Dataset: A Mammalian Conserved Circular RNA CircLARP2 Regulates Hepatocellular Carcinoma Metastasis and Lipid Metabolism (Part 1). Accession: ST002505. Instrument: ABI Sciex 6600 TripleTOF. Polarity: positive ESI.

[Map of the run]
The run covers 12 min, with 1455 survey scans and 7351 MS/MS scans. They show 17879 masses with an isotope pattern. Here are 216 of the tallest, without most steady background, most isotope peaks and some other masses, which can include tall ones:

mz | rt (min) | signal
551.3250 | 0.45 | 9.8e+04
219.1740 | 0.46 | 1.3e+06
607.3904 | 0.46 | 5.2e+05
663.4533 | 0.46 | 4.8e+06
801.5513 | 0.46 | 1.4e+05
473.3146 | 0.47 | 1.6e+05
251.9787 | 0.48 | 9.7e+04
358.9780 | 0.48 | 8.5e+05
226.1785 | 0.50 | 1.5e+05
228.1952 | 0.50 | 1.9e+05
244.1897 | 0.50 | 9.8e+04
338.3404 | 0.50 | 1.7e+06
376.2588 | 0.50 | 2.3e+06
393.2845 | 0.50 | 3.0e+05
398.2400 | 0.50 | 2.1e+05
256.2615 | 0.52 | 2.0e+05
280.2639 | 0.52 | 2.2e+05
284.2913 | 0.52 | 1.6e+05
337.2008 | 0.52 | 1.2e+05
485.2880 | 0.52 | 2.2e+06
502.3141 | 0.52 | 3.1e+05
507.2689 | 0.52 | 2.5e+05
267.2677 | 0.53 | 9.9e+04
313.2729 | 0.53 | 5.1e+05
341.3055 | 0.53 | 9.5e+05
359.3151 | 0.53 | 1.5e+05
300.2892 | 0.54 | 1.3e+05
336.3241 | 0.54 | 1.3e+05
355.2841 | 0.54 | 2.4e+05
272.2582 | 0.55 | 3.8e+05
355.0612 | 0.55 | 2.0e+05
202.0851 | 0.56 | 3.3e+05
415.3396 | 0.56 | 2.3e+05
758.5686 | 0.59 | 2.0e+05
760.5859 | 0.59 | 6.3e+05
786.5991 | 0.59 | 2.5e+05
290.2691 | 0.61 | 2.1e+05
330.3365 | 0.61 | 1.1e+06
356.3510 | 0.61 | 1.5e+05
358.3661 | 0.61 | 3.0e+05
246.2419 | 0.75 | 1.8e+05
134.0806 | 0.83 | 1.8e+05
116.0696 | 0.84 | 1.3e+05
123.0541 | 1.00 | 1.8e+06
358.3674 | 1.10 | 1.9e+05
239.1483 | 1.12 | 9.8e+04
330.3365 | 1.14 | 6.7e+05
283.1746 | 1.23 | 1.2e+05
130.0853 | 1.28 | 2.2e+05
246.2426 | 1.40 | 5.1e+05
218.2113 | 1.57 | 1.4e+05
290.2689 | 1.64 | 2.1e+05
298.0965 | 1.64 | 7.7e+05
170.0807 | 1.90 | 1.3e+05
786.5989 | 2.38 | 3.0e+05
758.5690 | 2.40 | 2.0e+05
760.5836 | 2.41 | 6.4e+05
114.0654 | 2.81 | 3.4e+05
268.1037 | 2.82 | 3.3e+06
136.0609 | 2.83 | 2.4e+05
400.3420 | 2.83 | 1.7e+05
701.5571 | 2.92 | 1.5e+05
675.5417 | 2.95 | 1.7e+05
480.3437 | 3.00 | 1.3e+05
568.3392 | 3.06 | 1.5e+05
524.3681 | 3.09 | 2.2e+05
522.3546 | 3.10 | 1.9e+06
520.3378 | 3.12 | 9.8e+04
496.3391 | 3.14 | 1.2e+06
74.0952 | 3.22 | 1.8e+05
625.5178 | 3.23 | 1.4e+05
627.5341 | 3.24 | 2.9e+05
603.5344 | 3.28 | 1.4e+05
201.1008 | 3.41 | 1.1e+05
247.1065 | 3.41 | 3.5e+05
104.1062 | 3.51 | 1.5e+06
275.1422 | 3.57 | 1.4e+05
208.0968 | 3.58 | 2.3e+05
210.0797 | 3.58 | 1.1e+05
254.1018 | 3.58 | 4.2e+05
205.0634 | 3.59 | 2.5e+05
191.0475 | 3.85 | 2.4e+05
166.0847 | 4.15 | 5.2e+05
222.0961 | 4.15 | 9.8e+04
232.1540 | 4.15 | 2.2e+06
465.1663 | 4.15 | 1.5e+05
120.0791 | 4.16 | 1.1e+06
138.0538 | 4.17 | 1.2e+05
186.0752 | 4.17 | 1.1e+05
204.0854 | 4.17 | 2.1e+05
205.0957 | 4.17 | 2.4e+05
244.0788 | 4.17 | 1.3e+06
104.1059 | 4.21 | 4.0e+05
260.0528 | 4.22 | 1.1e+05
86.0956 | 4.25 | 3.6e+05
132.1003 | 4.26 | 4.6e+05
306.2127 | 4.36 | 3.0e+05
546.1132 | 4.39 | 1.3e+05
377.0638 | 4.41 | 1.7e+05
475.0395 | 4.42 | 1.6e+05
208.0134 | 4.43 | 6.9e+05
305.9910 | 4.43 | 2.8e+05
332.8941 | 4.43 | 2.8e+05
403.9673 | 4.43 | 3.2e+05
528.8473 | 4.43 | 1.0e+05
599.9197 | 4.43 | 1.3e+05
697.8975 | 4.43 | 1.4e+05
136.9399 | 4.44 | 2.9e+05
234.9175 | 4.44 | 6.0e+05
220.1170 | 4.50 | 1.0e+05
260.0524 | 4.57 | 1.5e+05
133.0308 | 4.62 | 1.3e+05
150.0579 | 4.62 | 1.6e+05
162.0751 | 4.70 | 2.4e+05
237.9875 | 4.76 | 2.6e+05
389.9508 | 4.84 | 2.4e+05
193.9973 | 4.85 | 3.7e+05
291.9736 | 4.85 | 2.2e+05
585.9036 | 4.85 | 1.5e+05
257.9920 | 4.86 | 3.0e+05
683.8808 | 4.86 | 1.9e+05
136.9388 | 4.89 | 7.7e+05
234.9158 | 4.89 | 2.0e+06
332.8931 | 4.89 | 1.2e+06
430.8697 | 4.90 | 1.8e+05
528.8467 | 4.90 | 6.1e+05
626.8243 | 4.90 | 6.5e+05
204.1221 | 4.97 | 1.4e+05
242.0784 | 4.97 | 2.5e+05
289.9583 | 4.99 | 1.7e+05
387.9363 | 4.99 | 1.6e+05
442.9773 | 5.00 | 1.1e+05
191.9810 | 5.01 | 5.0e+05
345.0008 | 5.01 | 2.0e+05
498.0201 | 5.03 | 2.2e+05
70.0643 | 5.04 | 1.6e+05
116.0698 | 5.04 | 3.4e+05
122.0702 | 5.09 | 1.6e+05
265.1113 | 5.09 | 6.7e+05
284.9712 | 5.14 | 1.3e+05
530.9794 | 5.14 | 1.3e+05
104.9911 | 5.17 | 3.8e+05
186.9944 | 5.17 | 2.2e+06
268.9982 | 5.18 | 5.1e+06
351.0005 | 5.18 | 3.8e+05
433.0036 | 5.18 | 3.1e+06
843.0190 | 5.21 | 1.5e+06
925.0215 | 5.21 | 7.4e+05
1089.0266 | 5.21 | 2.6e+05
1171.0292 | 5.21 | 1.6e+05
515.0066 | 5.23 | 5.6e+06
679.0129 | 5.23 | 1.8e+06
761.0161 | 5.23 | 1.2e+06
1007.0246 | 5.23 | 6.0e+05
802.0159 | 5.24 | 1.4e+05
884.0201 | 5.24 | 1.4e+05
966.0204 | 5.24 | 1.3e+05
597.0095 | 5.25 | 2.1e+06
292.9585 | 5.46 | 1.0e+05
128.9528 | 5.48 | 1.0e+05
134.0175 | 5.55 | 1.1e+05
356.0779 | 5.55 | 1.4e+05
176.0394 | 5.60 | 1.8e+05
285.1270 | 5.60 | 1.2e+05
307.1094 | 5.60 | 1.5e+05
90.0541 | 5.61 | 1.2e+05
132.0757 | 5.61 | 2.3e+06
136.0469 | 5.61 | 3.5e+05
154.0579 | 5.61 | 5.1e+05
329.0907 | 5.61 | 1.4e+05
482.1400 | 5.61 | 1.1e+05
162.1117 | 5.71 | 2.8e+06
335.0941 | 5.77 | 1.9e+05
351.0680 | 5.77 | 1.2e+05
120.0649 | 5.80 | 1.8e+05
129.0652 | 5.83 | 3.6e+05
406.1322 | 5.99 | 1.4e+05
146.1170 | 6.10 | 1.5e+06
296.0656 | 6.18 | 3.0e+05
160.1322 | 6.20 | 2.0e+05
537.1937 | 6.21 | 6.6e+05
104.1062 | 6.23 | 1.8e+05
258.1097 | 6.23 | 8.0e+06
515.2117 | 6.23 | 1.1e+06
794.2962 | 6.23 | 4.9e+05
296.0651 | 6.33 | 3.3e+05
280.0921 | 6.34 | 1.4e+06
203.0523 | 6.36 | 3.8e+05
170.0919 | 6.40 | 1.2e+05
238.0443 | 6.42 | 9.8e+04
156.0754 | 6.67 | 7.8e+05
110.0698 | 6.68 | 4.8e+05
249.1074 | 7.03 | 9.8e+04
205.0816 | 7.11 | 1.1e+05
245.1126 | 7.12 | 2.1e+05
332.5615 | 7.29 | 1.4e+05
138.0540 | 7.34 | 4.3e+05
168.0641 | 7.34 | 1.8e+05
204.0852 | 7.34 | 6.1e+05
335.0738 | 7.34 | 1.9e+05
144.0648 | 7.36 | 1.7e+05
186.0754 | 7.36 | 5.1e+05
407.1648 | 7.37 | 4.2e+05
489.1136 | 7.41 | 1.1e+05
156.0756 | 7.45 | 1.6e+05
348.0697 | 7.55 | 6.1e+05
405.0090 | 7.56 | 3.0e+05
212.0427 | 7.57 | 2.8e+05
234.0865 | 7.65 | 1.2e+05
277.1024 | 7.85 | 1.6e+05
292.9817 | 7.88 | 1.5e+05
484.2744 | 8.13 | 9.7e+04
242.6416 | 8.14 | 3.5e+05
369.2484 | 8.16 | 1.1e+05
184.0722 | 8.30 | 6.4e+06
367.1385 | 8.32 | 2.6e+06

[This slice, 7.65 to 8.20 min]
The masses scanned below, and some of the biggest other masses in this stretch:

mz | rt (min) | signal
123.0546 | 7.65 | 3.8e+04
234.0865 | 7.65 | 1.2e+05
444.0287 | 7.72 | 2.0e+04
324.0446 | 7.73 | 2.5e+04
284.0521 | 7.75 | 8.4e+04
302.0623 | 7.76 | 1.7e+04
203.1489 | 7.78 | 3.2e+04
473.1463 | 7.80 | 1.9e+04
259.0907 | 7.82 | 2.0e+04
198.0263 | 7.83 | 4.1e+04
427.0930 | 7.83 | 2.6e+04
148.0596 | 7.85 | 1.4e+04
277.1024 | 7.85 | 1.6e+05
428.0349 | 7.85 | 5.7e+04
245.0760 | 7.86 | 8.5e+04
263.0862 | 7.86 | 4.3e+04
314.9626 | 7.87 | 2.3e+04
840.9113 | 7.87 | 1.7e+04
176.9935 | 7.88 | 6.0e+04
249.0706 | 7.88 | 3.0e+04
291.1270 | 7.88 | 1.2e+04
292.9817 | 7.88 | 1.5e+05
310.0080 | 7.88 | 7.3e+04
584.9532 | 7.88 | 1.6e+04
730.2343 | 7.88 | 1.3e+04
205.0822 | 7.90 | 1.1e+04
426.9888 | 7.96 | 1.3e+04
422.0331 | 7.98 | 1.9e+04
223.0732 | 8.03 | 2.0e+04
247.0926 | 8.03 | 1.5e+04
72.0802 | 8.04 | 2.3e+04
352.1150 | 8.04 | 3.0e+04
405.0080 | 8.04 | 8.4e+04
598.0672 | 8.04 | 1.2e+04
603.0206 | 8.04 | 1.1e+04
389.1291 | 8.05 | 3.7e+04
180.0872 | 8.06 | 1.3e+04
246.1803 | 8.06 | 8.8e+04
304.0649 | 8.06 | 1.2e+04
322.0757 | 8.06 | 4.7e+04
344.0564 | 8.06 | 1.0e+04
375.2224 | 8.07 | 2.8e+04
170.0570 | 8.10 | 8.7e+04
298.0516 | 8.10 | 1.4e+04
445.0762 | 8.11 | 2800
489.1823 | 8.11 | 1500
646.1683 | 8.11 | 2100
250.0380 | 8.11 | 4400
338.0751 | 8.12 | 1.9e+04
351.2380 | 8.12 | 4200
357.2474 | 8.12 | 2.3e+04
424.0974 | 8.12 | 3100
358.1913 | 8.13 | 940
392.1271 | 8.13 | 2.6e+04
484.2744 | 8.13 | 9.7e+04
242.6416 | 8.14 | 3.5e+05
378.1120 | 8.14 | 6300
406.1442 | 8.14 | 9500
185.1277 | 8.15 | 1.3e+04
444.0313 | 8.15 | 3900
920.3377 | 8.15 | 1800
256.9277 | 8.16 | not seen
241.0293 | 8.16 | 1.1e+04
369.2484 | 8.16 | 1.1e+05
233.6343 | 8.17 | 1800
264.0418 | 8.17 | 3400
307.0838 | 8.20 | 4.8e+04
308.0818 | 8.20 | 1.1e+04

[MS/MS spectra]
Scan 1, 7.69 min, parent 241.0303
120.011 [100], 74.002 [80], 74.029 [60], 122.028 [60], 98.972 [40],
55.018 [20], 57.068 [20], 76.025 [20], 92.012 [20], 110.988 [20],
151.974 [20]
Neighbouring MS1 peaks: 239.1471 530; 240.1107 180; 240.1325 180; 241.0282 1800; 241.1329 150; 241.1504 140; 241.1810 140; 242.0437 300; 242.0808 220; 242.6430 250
[M+H]+ of C6H12N2O4S2, probably Cystine, NC(CSSCC(N)C(=O)O)C(=O)O.
Chance of each structure for C6H12N2O4S2 [M+H]+: Cystine, NC(CSSCC(N)C(=O)O)C(=O)O (80%) | NC(CS)C(=O)OOC(=O)C(N)CS (3%) | none of these (17%)

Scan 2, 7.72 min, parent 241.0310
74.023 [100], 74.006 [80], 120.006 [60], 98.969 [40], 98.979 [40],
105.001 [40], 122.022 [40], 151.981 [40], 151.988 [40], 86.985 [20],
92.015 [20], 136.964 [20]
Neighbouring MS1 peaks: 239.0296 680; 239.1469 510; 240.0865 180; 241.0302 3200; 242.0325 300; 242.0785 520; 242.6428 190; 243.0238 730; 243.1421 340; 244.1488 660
Fragments: 105.001 C3H5O2S+, 92.015 C2H6NOS+, 74.023 C2H4NO2+, 74.006 C2H4NS+. Formula C6H12N2O4S2, ion [M+H]+. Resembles Cystine (NC(CSSCC(N)C(=O)O)C(=O)O) but not peak for peak; possibly an isomer.

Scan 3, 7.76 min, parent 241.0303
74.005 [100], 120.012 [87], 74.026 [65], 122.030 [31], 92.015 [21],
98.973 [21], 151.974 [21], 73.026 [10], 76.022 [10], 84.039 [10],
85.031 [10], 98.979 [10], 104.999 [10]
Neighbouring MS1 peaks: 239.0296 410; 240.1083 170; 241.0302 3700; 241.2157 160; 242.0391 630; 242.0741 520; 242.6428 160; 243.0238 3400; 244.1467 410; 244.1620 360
[M+H]+ of Cystine (C6H12N2O4S2); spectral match. NC(CSSCC(N)C(=O)O)C(=O)O

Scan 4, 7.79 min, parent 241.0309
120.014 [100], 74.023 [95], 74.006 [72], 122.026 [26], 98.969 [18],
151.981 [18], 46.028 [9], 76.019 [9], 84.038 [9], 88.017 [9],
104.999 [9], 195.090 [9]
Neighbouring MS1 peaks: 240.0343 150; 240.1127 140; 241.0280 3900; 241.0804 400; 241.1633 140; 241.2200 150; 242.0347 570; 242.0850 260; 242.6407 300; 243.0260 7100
Peaks explained: 122.026 C3H8NO2S+, 104.999 C3H5O2S+, 74.023 C2H4NO2+, 74.006 C2H4NS+. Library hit: Cystine; C6H12N2O4S2; [M+H]+; NC(CSSCC(N)C(=O)O)C(=O)O.

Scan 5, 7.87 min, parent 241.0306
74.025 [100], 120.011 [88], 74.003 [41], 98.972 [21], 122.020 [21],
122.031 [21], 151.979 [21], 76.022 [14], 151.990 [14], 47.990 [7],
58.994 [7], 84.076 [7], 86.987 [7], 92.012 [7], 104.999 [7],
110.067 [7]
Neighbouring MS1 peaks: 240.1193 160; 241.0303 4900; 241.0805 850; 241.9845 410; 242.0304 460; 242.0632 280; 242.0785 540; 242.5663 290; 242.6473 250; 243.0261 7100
[M+H]+ of Cystine (C6H12N2O4S2); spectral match. NC(CSSCC(N)C(=O)O)C(=O)O

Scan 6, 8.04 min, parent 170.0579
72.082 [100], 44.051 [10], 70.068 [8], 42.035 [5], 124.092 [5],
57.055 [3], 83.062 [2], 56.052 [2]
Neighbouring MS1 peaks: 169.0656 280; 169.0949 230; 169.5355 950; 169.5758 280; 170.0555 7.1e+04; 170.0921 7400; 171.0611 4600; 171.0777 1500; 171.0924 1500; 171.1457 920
Neutral losses: H3PO4 to 72.082. Fragments with one fitting formula: 72.082 C4H10N+, 42.035 C2H4N+. Tentative formulas, best first: C4H13NO4P+, score 0.17.

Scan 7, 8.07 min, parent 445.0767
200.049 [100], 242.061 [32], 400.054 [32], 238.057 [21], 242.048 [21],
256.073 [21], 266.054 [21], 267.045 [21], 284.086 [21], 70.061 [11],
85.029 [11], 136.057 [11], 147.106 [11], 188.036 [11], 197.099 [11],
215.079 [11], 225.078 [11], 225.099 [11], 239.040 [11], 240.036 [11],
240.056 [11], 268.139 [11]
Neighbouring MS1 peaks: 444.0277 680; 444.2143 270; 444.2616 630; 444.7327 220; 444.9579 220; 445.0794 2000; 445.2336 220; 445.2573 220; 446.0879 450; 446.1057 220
Neutral losses: CH3NO to 400.054. Fragments with one fitting formula: 85.029 C4H5O2+.

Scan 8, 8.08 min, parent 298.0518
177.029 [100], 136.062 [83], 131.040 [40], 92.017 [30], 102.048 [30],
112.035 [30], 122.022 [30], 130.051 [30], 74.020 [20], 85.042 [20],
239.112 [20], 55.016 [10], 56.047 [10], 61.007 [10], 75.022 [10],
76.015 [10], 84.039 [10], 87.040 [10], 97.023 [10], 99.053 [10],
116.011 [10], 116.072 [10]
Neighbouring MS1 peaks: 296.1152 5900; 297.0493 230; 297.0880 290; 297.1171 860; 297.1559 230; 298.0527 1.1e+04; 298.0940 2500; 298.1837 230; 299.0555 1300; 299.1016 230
Neutral losses: C6H8O6 to 122.022. Composition C10H13NNaO8+; not identified further. This ion alone may not settle the call. Much of the strong signal is not assigned to this ion.

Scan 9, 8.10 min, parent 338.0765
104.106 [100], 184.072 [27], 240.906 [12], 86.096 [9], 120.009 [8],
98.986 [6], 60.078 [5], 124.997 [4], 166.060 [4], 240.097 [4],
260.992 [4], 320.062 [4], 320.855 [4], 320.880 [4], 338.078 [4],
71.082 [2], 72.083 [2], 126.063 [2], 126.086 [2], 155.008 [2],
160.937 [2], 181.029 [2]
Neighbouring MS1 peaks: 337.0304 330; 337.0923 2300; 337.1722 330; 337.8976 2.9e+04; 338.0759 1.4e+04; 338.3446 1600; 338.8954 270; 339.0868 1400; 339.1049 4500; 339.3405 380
Fragments with one fitting formula: 104.106 C5H14NO+, 86.096 C5H12N+. The spectrum may be mixed.

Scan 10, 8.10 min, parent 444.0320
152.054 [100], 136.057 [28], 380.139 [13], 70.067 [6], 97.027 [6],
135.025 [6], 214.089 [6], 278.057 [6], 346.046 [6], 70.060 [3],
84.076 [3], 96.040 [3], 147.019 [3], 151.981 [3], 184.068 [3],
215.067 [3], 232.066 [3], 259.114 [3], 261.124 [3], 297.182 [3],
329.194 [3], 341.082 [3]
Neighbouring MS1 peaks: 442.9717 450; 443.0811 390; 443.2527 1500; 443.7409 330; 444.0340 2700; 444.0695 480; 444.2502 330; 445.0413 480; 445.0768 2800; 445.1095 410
[M+H]+ of C10H15N5O11P2; best candidate, uncertain: Guanosine diphosphate, Nc1nc(=O)c2ncn(C3OC(COP(=O)(O)OP(=O)(O)O)C(O)C3O)c2[nH]1. Likely class: Purine nucleotides.
Chance of each structure for C10H15N5O11P2 [M+H]+: Guanosine diphosphate, Nc1nc(=O)c2ncn(C3OC(COP(=O)(O)OP(=O)(O)O)C(O)C3O)c2[nH]1 (56%) | Nc1nc2c(ncn2C2OC(CO)C(OP(=O)(O)OP(=O)(O)O)C2O)c(=O)[nH]1 (4%) | Nc1nc2c(ncn2C2OC(COP(=O)(O)O)C(OP(=O)(O)O)C2O)c(=O)[nH]1 (4%) | Nc1[nH]c(=O)nc2c1ncn2C1OC(COP(=O)(O)OP(=O)(O)O)C(O)C1O (3%) | none of these (33%)

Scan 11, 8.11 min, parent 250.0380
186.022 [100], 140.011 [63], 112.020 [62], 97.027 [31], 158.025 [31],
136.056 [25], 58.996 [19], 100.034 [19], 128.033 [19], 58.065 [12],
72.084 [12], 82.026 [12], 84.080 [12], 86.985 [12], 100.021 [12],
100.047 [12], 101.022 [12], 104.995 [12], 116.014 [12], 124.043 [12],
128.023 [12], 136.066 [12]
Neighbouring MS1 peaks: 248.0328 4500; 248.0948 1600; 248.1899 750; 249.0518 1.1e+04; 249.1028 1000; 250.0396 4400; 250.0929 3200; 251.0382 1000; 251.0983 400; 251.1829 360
Neutral losses: CH2O2 + H2O to 186.022. Tentative composition C8H12NO6S+.

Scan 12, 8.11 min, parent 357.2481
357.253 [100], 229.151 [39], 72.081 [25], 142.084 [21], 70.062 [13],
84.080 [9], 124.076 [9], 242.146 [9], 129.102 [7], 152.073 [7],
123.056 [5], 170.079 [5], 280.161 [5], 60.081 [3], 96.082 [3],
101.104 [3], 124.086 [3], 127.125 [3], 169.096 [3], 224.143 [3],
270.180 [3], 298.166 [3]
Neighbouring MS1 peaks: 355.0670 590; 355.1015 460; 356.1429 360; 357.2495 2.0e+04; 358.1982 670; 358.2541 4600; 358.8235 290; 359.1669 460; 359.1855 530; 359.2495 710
Fragments with one fitting formula: 84.080 C5H10N+, 72.081 C4H10N+, 60.081 C3H10N+.

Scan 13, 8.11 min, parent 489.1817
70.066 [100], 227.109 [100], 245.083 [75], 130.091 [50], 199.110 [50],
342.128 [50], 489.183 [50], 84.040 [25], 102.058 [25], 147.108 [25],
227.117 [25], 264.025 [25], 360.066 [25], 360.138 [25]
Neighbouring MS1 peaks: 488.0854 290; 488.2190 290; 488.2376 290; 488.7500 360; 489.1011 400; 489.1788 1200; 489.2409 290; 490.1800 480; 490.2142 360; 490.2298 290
Fragments with one fitting formula: 70.066 C4H8N+. The spectrum may be mixed.

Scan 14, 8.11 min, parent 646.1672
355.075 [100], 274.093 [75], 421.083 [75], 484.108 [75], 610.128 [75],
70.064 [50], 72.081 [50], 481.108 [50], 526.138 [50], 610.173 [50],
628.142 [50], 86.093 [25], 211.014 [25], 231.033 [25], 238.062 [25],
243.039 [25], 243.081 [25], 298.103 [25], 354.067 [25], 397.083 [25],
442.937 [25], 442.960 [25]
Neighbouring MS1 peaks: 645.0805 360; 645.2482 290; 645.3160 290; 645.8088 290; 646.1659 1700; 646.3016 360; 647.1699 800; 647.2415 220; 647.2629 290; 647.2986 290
Fragments with one fitting formula: 72.081 C4H10N+, 70.064 C4H8N+.

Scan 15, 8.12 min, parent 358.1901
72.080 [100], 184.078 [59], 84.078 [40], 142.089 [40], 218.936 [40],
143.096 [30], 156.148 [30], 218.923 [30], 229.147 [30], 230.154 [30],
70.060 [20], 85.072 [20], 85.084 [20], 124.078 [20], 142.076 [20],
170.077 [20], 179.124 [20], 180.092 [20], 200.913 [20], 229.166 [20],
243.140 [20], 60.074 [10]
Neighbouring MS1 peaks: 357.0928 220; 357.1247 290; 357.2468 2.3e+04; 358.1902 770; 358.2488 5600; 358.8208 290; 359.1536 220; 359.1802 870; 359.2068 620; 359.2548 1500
Neutral losses: C5H7NO3 to 229.147. Fragments with one fitting formula: 156.148 C8H18N3+, 72.080 C4H10N+. The spectrum may be mixed.

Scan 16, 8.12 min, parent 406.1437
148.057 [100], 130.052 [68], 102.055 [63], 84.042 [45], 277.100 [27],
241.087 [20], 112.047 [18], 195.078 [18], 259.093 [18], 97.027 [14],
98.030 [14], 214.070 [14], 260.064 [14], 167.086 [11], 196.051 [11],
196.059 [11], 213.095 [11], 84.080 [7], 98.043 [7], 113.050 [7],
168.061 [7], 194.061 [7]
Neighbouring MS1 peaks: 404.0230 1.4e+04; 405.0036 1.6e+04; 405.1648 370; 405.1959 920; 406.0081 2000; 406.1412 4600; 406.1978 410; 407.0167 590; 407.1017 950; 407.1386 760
Neutral losses: C5H7NO3 to 277.100. Ion C15H24N3O10+, likely [M+H]+ of C15H23N3O10; structure open. A better scan would help confirm this.
Chance of each structure for C15H23N3O10 [M+H]+: H-gamma-Glu-gamma-Glu-Glu-OH, NC(CCC(=O)NC(CCC(=O)NC(CCC(=O)O)C(=O)O)C(=O)O)C(=O)O (25%) | H-Glu-Glu-Glu-OH, NC(CCC(=O)O)C(=O)NC(CCC(=O)O)C(=O)NC(CCC(=O)O)C(=O)O (13%) | NC(CCC(=O)NC(CCC(=O)O)C(=O)NC(CCC(=O)O)C(=O)O)C(=O)O (7%) | none of these (55%)

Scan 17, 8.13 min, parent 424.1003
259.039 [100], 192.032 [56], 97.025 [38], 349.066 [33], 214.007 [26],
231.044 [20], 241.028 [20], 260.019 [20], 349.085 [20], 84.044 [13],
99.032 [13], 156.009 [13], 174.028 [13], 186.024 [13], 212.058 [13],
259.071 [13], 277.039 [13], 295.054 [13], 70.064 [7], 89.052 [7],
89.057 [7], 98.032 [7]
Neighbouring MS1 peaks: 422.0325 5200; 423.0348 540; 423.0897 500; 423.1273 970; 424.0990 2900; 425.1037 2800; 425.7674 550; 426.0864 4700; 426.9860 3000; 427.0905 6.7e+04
Neutral losses: C2H5NO2 to 349.066. Fragments with one fitting formula: 84.044 C4H6NO+, 70.064 C4H8N+.

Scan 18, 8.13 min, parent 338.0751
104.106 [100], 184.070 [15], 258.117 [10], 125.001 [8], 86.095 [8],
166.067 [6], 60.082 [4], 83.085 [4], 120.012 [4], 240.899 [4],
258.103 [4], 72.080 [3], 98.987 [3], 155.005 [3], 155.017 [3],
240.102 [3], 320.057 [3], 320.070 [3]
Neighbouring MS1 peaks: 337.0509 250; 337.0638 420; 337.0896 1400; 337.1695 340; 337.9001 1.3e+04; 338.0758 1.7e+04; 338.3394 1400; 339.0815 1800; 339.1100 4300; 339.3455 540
Neutral losses: SO3 to 258.117. Fragments with one fitting formula: 104.106 C5H14NO+.

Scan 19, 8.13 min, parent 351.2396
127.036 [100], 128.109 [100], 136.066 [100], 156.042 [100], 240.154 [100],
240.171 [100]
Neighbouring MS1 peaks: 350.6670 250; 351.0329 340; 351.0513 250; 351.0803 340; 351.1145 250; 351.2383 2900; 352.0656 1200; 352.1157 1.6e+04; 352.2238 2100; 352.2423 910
Tentative composition C18H31N4O3+. This ion alone may not settle the call.

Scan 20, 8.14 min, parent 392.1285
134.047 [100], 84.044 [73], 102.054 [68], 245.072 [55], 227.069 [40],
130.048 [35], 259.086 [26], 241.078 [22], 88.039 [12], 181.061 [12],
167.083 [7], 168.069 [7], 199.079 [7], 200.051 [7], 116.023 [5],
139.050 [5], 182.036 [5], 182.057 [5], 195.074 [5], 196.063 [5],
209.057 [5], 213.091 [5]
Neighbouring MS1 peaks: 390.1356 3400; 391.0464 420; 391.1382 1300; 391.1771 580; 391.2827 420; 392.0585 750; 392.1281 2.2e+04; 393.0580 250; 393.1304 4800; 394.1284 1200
Fragments with one fitting formula: 102.054 C4H8NO2+, 88.039 C3H6NO2+, 84.044 C4H6NO+.

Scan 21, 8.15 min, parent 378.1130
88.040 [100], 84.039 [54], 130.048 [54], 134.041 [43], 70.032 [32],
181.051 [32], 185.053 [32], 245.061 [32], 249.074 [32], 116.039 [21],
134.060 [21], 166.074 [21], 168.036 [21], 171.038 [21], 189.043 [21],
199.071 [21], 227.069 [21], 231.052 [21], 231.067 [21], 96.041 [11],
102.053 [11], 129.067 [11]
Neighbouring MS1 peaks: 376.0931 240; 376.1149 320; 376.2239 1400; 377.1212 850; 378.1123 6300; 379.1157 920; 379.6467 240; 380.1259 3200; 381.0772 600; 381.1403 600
Fragments with one fitting formula: 171.038 C6H7N2O4+, 88.040 C3H6NO2+.

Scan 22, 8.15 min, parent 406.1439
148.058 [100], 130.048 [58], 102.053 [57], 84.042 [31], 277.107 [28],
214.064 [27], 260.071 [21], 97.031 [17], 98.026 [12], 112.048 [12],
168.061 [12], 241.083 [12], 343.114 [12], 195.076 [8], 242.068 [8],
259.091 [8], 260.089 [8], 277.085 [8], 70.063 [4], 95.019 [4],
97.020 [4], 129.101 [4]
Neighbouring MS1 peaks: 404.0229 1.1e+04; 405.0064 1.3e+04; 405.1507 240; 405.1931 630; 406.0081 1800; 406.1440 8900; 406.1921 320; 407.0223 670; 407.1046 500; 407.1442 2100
Tentative composition C15H24N3O10+. A better scan would help confirm this.

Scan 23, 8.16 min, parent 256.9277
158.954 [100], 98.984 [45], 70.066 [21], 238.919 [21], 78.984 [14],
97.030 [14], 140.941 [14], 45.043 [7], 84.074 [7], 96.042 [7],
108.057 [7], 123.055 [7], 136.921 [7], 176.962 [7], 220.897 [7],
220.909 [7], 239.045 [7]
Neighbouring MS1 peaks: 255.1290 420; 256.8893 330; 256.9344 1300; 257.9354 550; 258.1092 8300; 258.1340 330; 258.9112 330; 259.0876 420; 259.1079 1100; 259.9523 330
Reads as inorganic or metal-containing ion.

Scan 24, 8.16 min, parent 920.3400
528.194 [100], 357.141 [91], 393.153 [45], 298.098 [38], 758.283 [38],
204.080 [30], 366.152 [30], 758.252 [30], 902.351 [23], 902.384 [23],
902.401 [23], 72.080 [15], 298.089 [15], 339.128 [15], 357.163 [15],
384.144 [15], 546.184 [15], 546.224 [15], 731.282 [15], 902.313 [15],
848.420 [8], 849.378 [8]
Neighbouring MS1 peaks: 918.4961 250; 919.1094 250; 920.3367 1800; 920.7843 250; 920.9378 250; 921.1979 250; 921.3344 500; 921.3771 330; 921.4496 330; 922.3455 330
Neutral losses: C6H10O5 to 758.283. Fragments with one fitting formula: 72.080 C4H10N+.

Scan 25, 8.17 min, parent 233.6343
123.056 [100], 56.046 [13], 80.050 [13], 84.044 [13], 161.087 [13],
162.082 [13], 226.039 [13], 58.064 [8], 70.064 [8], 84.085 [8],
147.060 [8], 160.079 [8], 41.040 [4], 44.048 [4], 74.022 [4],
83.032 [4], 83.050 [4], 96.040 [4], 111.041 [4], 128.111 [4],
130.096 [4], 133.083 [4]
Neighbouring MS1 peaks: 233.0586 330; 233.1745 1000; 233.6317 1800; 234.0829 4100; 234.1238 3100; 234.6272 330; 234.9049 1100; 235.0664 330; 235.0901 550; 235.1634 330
Unknown. The spectrum may be mixed.

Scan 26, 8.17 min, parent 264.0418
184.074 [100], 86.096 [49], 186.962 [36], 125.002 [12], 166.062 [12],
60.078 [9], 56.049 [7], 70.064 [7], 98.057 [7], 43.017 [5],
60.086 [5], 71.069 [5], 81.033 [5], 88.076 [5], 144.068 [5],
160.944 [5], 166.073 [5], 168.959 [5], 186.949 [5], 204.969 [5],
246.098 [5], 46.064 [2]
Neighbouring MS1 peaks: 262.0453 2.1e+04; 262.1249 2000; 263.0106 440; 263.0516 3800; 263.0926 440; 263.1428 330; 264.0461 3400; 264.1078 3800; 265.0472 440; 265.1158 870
Neutral losses: HPO3 to 184.074. Fragments with one fitting formula: 56.049 C3H6N+.

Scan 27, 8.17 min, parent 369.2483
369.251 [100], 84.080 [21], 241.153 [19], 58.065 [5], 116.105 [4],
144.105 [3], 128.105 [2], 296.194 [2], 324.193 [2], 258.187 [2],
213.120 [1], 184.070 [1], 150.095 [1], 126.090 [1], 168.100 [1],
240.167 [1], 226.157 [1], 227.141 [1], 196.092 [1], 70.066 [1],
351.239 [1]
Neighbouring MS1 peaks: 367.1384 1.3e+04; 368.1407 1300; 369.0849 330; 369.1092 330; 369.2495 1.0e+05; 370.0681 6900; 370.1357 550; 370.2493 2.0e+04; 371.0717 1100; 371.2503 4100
Tentative composition C18H33N4O4+.

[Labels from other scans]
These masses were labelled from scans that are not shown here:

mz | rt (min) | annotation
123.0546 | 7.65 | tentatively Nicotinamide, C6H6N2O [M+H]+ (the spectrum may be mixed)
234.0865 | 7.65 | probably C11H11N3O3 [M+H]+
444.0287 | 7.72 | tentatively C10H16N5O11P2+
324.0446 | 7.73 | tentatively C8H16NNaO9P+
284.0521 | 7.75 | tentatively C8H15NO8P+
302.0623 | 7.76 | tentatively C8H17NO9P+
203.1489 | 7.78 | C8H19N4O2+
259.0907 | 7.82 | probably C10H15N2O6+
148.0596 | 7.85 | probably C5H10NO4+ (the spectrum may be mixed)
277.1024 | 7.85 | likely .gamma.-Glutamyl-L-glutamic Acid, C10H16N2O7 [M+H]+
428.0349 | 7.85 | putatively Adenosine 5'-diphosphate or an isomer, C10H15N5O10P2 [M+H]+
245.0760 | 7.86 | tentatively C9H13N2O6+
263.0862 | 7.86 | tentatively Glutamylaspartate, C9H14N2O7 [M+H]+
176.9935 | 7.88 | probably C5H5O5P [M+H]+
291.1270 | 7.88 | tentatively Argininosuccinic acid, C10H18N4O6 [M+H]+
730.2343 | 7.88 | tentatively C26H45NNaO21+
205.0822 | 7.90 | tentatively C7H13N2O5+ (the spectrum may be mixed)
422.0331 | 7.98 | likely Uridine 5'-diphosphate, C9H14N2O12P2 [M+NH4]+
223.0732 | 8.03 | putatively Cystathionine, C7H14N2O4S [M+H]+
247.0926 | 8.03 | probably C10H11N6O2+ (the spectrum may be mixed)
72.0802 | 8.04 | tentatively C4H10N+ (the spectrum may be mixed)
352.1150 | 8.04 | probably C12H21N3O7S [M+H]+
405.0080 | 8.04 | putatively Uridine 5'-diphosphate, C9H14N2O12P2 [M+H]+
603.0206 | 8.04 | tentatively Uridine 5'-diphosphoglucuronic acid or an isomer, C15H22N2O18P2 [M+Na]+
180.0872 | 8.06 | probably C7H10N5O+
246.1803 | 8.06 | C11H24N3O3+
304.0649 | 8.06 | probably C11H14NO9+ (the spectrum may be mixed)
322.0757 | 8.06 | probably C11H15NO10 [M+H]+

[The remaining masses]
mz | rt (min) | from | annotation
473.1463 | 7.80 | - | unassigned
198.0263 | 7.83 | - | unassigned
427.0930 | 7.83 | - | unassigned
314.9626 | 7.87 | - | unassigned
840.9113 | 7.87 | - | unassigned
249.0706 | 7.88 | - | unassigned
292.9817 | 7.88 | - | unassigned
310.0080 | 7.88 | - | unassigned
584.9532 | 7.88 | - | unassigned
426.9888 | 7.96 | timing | probably [M+Na]+ of the molecule that gives 422.0331 (likely Uridine 5'-diphosphate)
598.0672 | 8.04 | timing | probably [M+NH4]+ of the molecule that gives 603.0206 (tentatively Uridine 5'-diphosphoglucuronic acid or an isomer)
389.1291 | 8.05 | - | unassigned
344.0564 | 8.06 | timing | probably [M+Na]+ of the molecule that gives 322.0757 (C11H15NO10)
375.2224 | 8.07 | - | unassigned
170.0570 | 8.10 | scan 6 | unassigned
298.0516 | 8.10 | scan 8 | probably C10H13NNaO8+ (the spectrum may be mixed)
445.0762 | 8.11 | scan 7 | unassigned
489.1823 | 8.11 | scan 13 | unassigned
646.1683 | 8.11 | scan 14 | unassigned
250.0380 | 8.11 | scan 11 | tentatively C8H12NO6S+
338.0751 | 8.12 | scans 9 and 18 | unassigned
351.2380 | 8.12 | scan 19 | tentatively C18H31N4O3+
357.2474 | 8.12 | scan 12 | unassigned
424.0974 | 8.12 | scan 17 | unassigned
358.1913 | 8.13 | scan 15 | unassigned
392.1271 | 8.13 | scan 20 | unassigned
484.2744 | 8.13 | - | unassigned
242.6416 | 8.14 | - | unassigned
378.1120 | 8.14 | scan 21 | unassigned
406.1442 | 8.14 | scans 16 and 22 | probably C15H23N3O10 [M+H]+
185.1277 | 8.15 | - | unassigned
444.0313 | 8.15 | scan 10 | tentatively Guanosine diphosphate, C10H15N5O11P2 [M+H]+
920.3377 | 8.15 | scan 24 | unassigned
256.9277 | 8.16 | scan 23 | probably an inorganic or metal-containing ion (not in the survey scan, so doubtful)
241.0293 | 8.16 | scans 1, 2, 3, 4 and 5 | likely Cystine, C6H12N2O4S2 [M+H]+
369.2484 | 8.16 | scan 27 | tentatively C18H33N4O4+
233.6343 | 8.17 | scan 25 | unassigned
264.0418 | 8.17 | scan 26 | unassigned
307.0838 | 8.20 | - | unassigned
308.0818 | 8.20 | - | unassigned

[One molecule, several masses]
- At 7.98 min, 2 masses probably come from one molecule, likely Uridine 5'-diphosphate (C9H14N2O12P2): 422.0331 [M+NH4]+ and 426.9888 [M+Na]+.
- At 8.04 min, 2 masses probably come from one molecule, tentatively Uridine 5'-diphosphoglucuronic acid or an isomer (C15H22N2O18P2): 603.0206 [M+Na]+ and 598.0672 [M+NH4]+.
- At 8.06 min, 2 masses probably come from one molecule, C11H15NO10: 322.0757 [M+H]+ and 344.0564 [M+Na]+.